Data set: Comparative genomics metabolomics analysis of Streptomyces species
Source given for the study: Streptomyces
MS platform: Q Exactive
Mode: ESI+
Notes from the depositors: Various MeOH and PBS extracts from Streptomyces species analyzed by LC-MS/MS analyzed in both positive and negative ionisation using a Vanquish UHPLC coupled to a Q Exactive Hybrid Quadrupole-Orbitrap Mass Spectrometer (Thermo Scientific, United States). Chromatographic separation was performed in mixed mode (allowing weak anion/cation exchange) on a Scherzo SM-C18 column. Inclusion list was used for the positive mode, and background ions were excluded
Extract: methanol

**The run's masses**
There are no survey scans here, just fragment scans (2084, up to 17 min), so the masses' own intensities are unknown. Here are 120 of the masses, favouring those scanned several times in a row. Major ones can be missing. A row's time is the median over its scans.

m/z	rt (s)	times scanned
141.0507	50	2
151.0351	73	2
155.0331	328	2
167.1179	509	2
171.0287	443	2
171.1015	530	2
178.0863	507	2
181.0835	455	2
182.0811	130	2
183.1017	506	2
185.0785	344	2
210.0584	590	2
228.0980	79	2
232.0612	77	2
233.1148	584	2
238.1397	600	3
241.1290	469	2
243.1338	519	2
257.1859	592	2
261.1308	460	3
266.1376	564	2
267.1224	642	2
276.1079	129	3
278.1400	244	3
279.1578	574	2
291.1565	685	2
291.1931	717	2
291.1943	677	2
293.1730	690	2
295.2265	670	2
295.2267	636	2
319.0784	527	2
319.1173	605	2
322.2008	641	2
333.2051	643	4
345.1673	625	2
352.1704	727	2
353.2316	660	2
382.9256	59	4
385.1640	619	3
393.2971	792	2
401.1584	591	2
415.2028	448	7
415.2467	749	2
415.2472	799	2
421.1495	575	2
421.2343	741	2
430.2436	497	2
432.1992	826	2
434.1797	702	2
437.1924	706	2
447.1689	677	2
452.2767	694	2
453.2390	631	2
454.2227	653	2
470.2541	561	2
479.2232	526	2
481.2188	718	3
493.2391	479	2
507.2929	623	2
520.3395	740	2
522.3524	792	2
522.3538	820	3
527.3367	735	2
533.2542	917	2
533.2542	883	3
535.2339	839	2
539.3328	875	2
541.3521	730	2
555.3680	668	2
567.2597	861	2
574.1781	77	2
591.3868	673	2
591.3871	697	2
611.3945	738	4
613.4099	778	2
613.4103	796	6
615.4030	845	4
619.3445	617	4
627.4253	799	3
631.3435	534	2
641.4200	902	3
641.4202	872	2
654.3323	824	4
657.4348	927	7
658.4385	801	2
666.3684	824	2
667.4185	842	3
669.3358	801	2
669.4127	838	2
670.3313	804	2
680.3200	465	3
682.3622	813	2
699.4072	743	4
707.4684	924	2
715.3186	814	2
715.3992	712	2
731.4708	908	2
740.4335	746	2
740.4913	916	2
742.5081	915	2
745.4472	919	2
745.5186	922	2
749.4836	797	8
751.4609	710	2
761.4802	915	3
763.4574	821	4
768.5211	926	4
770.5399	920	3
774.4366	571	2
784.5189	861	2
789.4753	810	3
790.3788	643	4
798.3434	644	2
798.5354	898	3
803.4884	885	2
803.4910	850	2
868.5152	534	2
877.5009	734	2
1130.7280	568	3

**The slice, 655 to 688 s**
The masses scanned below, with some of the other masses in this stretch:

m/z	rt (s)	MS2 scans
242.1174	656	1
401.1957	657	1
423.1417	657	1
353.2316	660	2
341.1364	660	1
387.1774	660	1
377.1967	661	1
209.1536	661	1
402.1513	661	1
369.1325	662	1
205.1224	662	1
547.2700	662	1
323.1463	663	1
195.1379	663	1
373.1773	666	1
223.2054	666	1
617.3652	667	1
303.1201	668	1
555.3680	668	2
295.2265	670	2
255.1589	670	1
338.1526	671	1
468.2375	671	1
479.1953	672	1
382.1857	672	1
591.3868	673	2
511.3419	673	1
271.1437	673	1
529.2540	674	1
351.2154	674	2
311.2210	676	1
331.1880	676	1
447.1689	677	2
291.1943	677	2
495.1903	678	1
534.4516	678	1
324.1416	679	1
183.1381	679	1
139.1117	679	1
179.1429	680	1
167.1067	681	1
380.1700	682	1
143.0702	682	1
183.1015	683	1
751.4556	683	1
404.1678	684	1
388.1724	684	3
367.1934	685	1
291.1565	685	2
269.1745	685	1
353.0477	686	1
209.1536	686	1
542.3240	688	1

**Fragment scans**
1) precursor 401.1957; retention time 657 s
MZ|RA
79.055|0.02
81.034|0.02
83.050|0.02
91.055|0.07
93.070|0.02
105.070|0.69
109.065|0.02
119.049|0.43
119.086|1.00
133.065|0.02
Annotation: Tentatively CCc1ccc(C2OC3COC(c4ccc(C)cc4)OC3C(C(O)CO)O2)cc1 or a related isomer (C23H28O6, [M+H]+). (p = 0.51).
Fragment ions:
119.086: C9H11+
119.049: C8H7O+
105.070: C8H9+
91.055: C7H7+
Chance of each structure for C23H28O6 [M+H]+:
CCc1ccc(C2OC3COC(c4ccc(C)cc4)OC3C(C(O)CO)O2)cc1: 0.18
CCc1ccc(C2OCC3OC(c4ccc(C)cc4)OC(C(O)CO)C3O2)cc1: 0.13
Cc1ccc(C2OCC3OC(c4ccc(C)c(C)c4)OC(C(O)CO)C3O2)cc1: 0.10
Cc1ccc(C2OC3COC(c4ccc(C)c(C)c4)OC3C(C(O)CO)O2)cc1: 0.06
something else: 0.53

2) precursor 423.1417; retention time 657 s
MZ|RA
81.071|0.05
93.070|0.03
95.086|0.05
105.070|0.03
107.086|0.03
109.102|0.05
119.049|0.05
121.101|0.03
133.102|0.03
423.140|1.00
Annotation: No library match. Formula: undetermined. Small ions: 133.102 C10H13+, 121.101 C9H13+, 109.102 C8H13+, 107.086 C8H11+, 105.070 C8H9+, 95.086 C7H11+, 93.070 C7H9+, 81.071 C6H9+.

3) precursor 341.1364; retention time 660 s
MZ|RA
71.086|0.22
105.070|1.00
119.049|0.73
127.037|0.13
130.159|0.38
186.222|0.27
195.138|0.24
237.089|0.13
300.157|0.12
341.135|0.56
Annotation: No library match. Formula: undetermined. Small ions: 130.159 C8H20N+, 105.070 C8H9+, 71.086 C5H11+.

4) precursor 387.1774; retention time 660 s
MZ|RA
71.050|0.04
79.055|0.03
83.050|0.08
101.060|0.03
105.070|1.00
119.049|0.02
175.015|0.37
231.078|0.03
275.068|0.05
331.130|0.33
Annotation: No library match. Ranked ion formulas (unconfirmed): C15H32O9P+, score 0.39; C20H28NaO6+, score 0.26. Small ions: 105.070 C8H9+, 83.050 C5H7O+.

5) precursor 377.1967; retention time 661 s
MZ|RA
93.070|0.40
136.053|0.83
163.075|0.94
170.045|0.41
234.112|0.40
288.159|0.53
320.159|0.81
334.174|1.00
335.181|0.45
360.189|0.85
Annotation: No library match. Formula: undetermined. Small ions: 93.070 C7H9+.

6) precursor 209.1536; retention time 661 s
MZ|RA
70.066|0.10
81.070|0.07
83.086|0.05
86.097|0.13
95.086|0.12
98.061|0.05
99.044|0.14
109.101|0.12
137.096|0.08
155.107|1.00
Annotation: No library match. Formula: undetermined. Small ions: 155.107 C9H15O2+, 137.096 C9H13O+, 109.101 C8H13+, 99.044 C5H7O2+, 95.086 C7H11+, 86.097 C5H12N+, 81.070 C6H9+.

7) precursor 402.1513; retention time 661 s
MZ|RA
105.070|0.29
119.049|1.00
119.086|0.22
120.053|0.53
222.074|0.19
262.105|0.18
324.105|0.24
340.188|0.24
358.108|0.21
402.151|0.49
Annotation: Best ion formula, uncertain: C19H25NNaO7+. This ion alone may not settle the call. (p = 0.84).
Fragment ions:
402.151: precursor
324.105: C13H19NNaO7+ loss of C6H6
262.105: C12H17NNaO4+
222.074: C9H13NNaO4+
119.086: C9H11+
119.049: C8H7O+
105.070: C8H9+

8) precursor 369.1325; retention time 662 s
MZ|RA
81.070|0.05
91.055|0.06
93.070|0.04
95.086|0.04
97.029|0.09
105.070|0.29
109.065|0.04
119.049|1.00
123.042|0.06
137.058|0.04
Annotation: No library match. Formula: undetermined. Small ions: 105.070 C8H9+, 97.029 C5H5O2+, 91.055 C7H7+.

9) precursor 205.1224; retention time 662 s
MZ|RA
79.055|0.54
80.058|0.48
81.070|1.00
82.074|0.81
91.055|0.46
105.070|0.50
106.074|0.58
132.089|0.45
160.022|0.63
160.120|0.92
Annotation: Best ion formula, uncertain: C13H17O2+. Much of the strong signal is not assigned to this ion.

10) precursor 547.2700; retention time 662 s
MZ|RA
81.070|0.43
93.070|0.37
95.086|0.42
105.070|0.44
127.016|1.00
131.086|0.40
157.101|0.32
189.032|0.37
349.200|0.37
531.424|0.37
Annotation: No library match. Ranked ion formulas (unconfirmed): C28H44NaO7S+, score 0.29. Small ions: 157.101 C12H13+, 131.086 C10H11+, 105.070 C8H9+, 95.086 C7H11+, 93.070 C7H9+, 81.070 C6H9+.

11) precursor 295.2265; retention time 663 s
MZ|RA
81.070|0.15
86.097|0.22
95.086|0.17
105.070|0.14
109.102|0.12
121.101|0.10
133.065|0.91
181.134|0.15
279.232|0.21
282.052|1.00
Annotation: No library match. Formula: undetermined. Small ions: 121.101 C9H13+, 109.102 C8H13+, 105.070 C8H9+, 95.086 C7H11+, 86.097 C5H12N+, 81.070 C6H9+. Often a marker: 86.097 (leucine or isoleucine immonium); isomers are possible.

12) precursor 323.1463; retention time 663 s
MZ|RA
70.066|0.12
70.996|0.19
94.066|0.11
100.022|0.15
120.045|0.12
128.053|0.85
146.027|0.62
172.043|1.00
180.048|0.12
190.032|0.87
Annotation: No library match. Formula: undetermined. Small ions: 94.066 C6H8N+, 70.066 C4H8N+.

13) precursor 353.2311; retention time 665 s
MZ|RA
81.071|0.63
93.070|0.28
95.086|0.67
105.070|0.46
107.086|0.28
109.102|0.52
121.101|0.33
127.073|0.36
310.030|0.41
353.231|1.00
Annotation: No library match. Formula: undetermined. Small ions: 121.101 C9H13+, 109.102 C8H13+, 107.086 C8H11+, 105.070 C8H9+, 95.086 C7H11+, 93.070 C7H9+, 81.071 C6H9+.

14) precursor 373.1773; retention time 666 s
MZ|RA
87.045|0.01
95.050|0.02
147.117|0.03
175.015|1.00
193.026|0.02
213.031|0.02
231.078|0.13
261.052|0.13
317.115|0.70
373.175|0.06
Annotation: Best ion formula, uncertain: C20H30KO4+. This ion alone may not settle the call. (p = 0.59).
Fragment ions:
373.175: precursor
261.052: C12H14KO4+
231.078: C12H16KO2+
175.015: C8H8KO2+

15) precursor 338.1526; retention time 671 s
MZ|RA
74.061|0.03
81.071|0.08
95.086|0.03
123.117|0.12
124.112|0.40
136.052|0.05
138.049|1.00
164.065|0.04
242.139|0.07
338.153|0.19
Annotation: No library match. Formula: undetermined. Small ions: 124.112 C8H14N+, 123.117 C9H15+, 81.071 C6H9+.

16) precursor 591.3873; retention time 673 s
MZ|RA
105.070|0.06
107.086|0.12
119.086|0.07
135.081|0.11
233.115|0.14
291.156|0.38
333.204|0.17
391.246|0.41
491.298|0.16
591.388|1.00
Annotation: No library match. Formula: undetermined. Small ions: 135.081 C9H11O+, 119.086 C9H11+, 107.086 C8H11+, 105.070 C8H9+.

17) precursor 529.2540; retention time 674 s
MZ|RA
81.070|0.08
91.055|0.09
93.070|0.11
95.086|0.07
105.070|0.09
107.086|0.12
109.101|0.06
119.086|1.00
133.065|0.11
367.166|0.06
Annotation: Best ion formula, uncertain: C28H37N2O8+. This scan alone may not settle the call. (p = 0.76).
Fragment ions:
367.166: C21H23N2O4+
133.065: C9H9O+
119.086: C9H11+
109.101: C8H13+
107.086: C8H11+
105.070: C8H9+
95.086: C7H11+
93.070: C7H9+
91.055: C7H7+
81.070: C6H9+

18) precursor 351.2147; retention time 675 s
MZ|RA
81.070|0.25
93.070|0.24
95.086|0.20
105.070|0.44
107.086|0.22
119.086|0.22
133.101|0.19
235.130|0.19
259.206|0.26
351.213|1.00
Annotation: C18H32NaO5+; most likely C18H32O5 as [M+Na]+. No structure assigned. This scan alone may not settle the call. (p = 0.74).
Fragment ions:
351.213: precursor
259.206: C18H27O+
235.130: C12H20NaO3+
133.101: C10H13+
119.086: C9H11+
107.086: C8H11+
105.070: C8H9+
95.086: C7H11+
93.070: C7H9+
81.070: C6H9+

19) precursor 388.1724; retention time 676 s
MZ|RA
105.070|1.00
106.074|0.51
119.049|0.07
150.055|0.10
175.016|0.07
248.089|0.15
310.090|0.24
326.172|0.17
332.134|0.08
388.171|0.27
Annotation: C19H27NNaO6+; most likely C19H27NO6 as [M+Na]+. No structure assigned. This scan alone may not settle the call. (p = 0.82).
Fragment ions:
388.171: precursor
326.172: C17H26O6+•
248.089: C11H15NNaO4+
150.055: C8H8NO2+
119.049: C8H7O+
105.070: C8H9+
Chance of each structure for C19H27NO6 [M+Na]+:
Harzianic acid, CCCC=CC=CC(O)=C1C(=O)C(CC(O)(C(=O)O)C(C)C)N(C)C1=O: 0.36
something else: 0.64

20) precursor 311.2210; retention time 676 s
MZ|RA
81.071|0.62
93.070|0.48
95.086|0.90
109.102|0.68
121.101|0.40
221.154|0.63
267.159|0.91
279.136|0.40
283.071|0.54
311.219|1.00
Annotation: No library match. Formula: undetermined. Small ions: 121.101 C9H13+, 109.102 C8H13+, 95.086 C7H11+, 93.070 C7H9+, 81.071 C6H9+.

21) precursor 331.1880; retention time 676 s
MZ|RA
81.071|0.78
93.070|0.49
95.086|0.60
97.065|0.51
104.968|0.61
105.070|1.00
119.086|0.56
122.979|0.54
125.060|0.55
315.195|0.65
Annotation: Best ion formula, uncertain: C18H28NaO4+. (p = 0.59).
Fragment ions:
125.060: C7H9O2+
119.086: C9H11+
105.070: C8H9+
97.065: C6H9O+
95.086: C7H11+
93.070: C7H9+
81.071: C6H9+

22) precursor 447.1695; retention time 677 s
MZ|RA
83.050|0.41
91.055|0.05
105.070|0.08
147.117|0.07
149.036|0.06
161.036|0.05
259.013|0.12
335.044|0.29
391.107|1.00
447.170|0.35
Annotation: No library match. Ranked ion formulas (unconfirmed): C20H33O7P2+, score 0.29. Mass differences fit C4H8 to 391.107. Small ions: 147.117 C11H15+, 105.070 C8H9+, 83.050 C5H7O+.

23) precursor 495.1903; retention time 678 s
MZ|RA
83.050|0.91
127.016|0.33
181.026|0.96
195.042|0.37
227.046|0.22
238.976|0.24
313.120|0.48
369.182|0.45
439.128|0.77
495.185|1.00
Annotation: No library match. Formula: undetermined. Mass differences fit C4H8 to 439.128. Small ions: 83.050 C5H7O+.

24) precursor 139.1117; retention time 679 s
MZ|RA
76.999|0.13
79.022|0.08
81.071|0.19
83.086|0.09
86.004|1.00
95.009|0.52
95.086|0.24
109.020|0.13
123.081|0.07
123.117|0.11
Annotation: Composition C9H15O+; not identified further. Much of the strong signal is not assigned to this ion.

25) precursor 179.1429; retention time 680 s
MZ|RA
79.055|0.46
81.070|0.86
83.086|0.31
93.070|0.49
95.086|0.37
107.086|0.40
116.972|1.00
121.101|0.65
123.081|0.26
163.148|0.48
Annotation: Composition C12H19O+; not identified further. (p = 1.00).
Fragment ions:
123.081: C8H11O+ loss of C4H8
121.101: C9H13+ loss of C3H6O
107.086: C8H11+ loss of C4H8O
95.086: C7H11+ loss of C5H8O
93.070: C7H9+ loss of C5H10O
83.086: C6H11+ loss of C6H8O
81.070: C6H9+ loss of C6H10O
79.055: C6H7+

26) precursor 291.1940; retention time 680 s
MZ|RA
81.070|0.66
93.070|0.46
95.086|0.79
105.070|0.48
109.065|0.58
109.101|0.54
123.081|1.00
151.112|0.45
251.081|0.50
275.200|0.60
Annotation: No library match. Formula: undetermined. Small ions: 151.112 C10H15O+, 123.081 C8H11O+, 109.101 C8H13+, 109.065 C7H9O+, 105.070 C8H9+, 95.086 C7H11+, 93.070 C7H9+, 81.070 C6H9+.

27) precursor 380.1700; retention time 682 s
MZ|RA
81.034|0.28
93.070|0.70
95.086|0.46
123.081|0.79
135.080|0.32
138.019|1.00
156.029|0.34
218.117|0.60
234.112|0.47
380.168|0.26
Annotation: C19H26NO7+; most likely C19H25NO7 as [M+H]+. No structure assigned. (p = 0.76).
Fragment ions:
380.168: precursor
234.112: C13H16NO3+
218.117: C13H16NO2+
156.029: C6H6NO4+
138.019: C6H4NO3+
135.080: C9H11O+
123.081: C8H11O+
95.086: C7H11+
93.070: C7H9+
81.034: C5H5O+

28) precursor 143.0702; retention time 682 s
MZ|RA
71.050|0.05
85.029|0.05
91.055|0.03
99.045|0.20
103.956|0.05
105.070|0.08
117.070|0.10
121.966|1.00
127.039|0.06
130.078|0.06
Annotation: Composition C7H11O3+; not identified further. Much of the strong signal is not assigned to this ion.

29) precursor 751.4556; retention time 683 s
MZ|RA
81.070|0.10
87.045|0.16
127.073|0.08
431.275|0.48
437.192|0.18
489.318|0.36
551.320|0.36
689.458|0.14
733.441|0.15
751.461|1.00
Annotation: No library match. Formula: undetermined. Small ions: 87.045 C4H7O2+, 81.070 C6H9+.

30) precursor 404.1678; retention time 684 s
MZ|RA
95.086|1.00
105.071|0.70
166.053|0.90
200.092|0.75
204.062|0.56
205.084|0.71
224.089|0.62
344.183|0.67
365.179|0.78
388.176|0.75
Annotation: C19H27NNaO7+; most likely C19H27NO7 as [M+Na]+. No structure assigned. This ion alone may not settle the call. (p = 0.85).
Fragment ions:
224.089: C9H15NNaO4+
205.084: C10H14NaO3+
200.092: C9H14NO4+
105.071: C8H9+
95.086: C7H11+

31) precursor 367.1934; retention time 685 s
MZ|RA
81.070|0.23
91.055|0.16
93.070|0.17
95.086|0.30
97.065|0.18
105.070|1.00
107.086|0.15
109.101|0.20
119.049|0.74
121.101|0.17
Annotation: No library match. Ranked ion formulas (unconfirmed): C20H31O4S+, score 0.36. Small ions: 121.101 C9H13+, 109.101 C8H13+, 107.086 C8H11+, 105.070 C8H9+, 97.065 C6H9O+, 95.086 C7H11+, 93.070 C7H9+, 91.055 C7H7+, 81.070 C6H9+. Often a marker: 91.055 (benzyl or tropylium); isomers are possible.

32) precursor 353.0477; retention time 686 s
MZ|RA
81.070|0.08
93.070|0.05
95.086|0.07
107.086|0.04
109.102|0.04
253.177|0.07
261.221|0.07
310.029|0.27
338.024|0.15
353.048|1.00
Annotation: Best ion formula, uncertain: C19H13O5S+.

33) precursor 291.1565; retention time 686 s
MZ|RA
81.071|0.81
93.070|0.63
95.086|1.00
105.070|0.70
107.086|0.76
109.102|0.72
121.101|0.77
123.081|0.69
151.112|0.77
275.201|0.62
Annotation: C15H24NaO4+; most likely C15H24O4 as [M+Na]+. No structure assigned. This scan alone may not settle the call. (p = 0.83).
Fragment ions:
151.112: C10H15O+
123.081: C8H11O+
121.101: C9H13+
109.102: C8H13+
107.086: C8H11+
105.070: C8H9+
95.086: C7H11+
93.070: C7H9+
81.071: C6H9+

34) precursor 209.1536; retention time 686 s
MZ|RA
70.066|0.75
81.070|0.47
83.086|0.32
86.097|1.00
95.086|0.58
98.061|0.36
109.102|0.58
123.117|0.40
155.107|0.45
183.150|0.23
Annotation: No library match. Formula: undetermined. Small ions: 155.107 C9H15O2+, 123.117 C9H15+, 109.102 C8H13+, 95.086 C7H11+, 86.097 C5H12N+, 83.086 C6H11+, 81.070 C6H9+. Often a marker: 86.097 (leucine or isoleucine immonium); isomers are possible.

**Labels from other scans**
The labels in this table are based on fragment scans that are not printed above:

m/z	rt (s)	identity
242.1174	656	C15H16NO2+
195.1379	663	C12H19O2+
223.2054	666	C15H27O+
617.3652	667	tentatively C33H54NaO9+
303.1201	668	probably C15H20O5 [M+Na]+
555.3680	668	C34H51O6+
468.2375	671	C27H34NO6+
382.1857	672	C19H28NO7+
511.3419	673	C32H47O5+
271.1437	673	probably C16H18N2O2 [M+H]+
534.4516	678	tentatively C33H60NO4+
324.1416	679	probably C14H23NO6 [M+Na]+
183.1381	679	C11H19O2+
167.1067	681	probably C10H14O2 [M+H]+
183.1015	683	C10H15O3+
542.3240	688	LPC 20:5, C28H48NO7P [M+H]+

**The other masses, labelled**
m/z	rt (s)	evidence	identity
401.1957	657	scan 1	tentatively CCc1ccc(C2OC3COC(c4ccc(C)cc4)OC3C(C(O)CO)O2)cc1 or an isomer, C23H28O6 [M+H]+
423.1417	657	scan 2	unknown
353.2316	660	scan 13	unknown
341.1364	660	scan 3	unknown
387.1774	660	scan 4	unknown
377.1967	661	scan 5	unknown
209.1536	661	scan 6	unknown
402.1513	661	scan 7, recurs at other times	tentatively C19H25NNaO7+ (perhaps background, or a peak's tail)
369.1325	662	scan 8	unknown
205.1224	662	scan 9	tentatively C13H17O2+ (the spectrum may be mixed)
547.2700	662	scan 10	unknown
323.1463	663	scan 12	unknown
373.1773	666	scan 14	tentatively C20H30KO4+
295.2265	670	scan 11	unknown
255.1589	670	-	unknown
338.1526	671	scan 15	unknown
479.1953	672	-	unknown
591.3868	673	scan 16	unknown
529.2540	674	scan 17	tentatively C28H37N2O8+
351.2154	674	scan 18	probably C18H32O5 [M+Na]+
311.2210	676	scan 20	unknown
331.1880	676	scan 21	tentatively C18H28NaO4+
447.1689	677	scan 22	unknown
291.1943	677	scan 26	unknown
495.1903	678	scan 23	unknown
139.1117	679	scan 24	probably C9H15O+ (the spectrum may be mixed)
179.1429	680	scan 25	C12H19O+
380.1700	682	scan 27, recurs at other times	probably C19H25NO7 [M+H]+ (perhaps background, or a peak's tail)
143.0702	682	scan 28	probably C7H11O3+ (the spectrum may be mixed)
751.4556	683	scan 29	unknown
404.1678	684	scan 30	probably C19H27NO7 [M+Na]+
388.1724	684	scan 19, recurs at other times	probably C19H27NO6 [M+Na]+ (perhaps background, or a peak's tail)
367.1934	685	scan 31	unknown
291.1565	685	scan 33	probably C15H24O4 [M+Na]+
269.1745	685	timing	probably [M+H]+ of the molecule that gives 291.1565 (C15H24O4)
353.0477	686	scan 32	tentatively C19H13O5S+
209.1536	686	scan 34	unknown

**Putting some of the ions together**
- At 685 s, 2 masses probably come from one molecule, C15H24O4: 291.1565 [M+Na]+ and 269.1745 [M+H]+.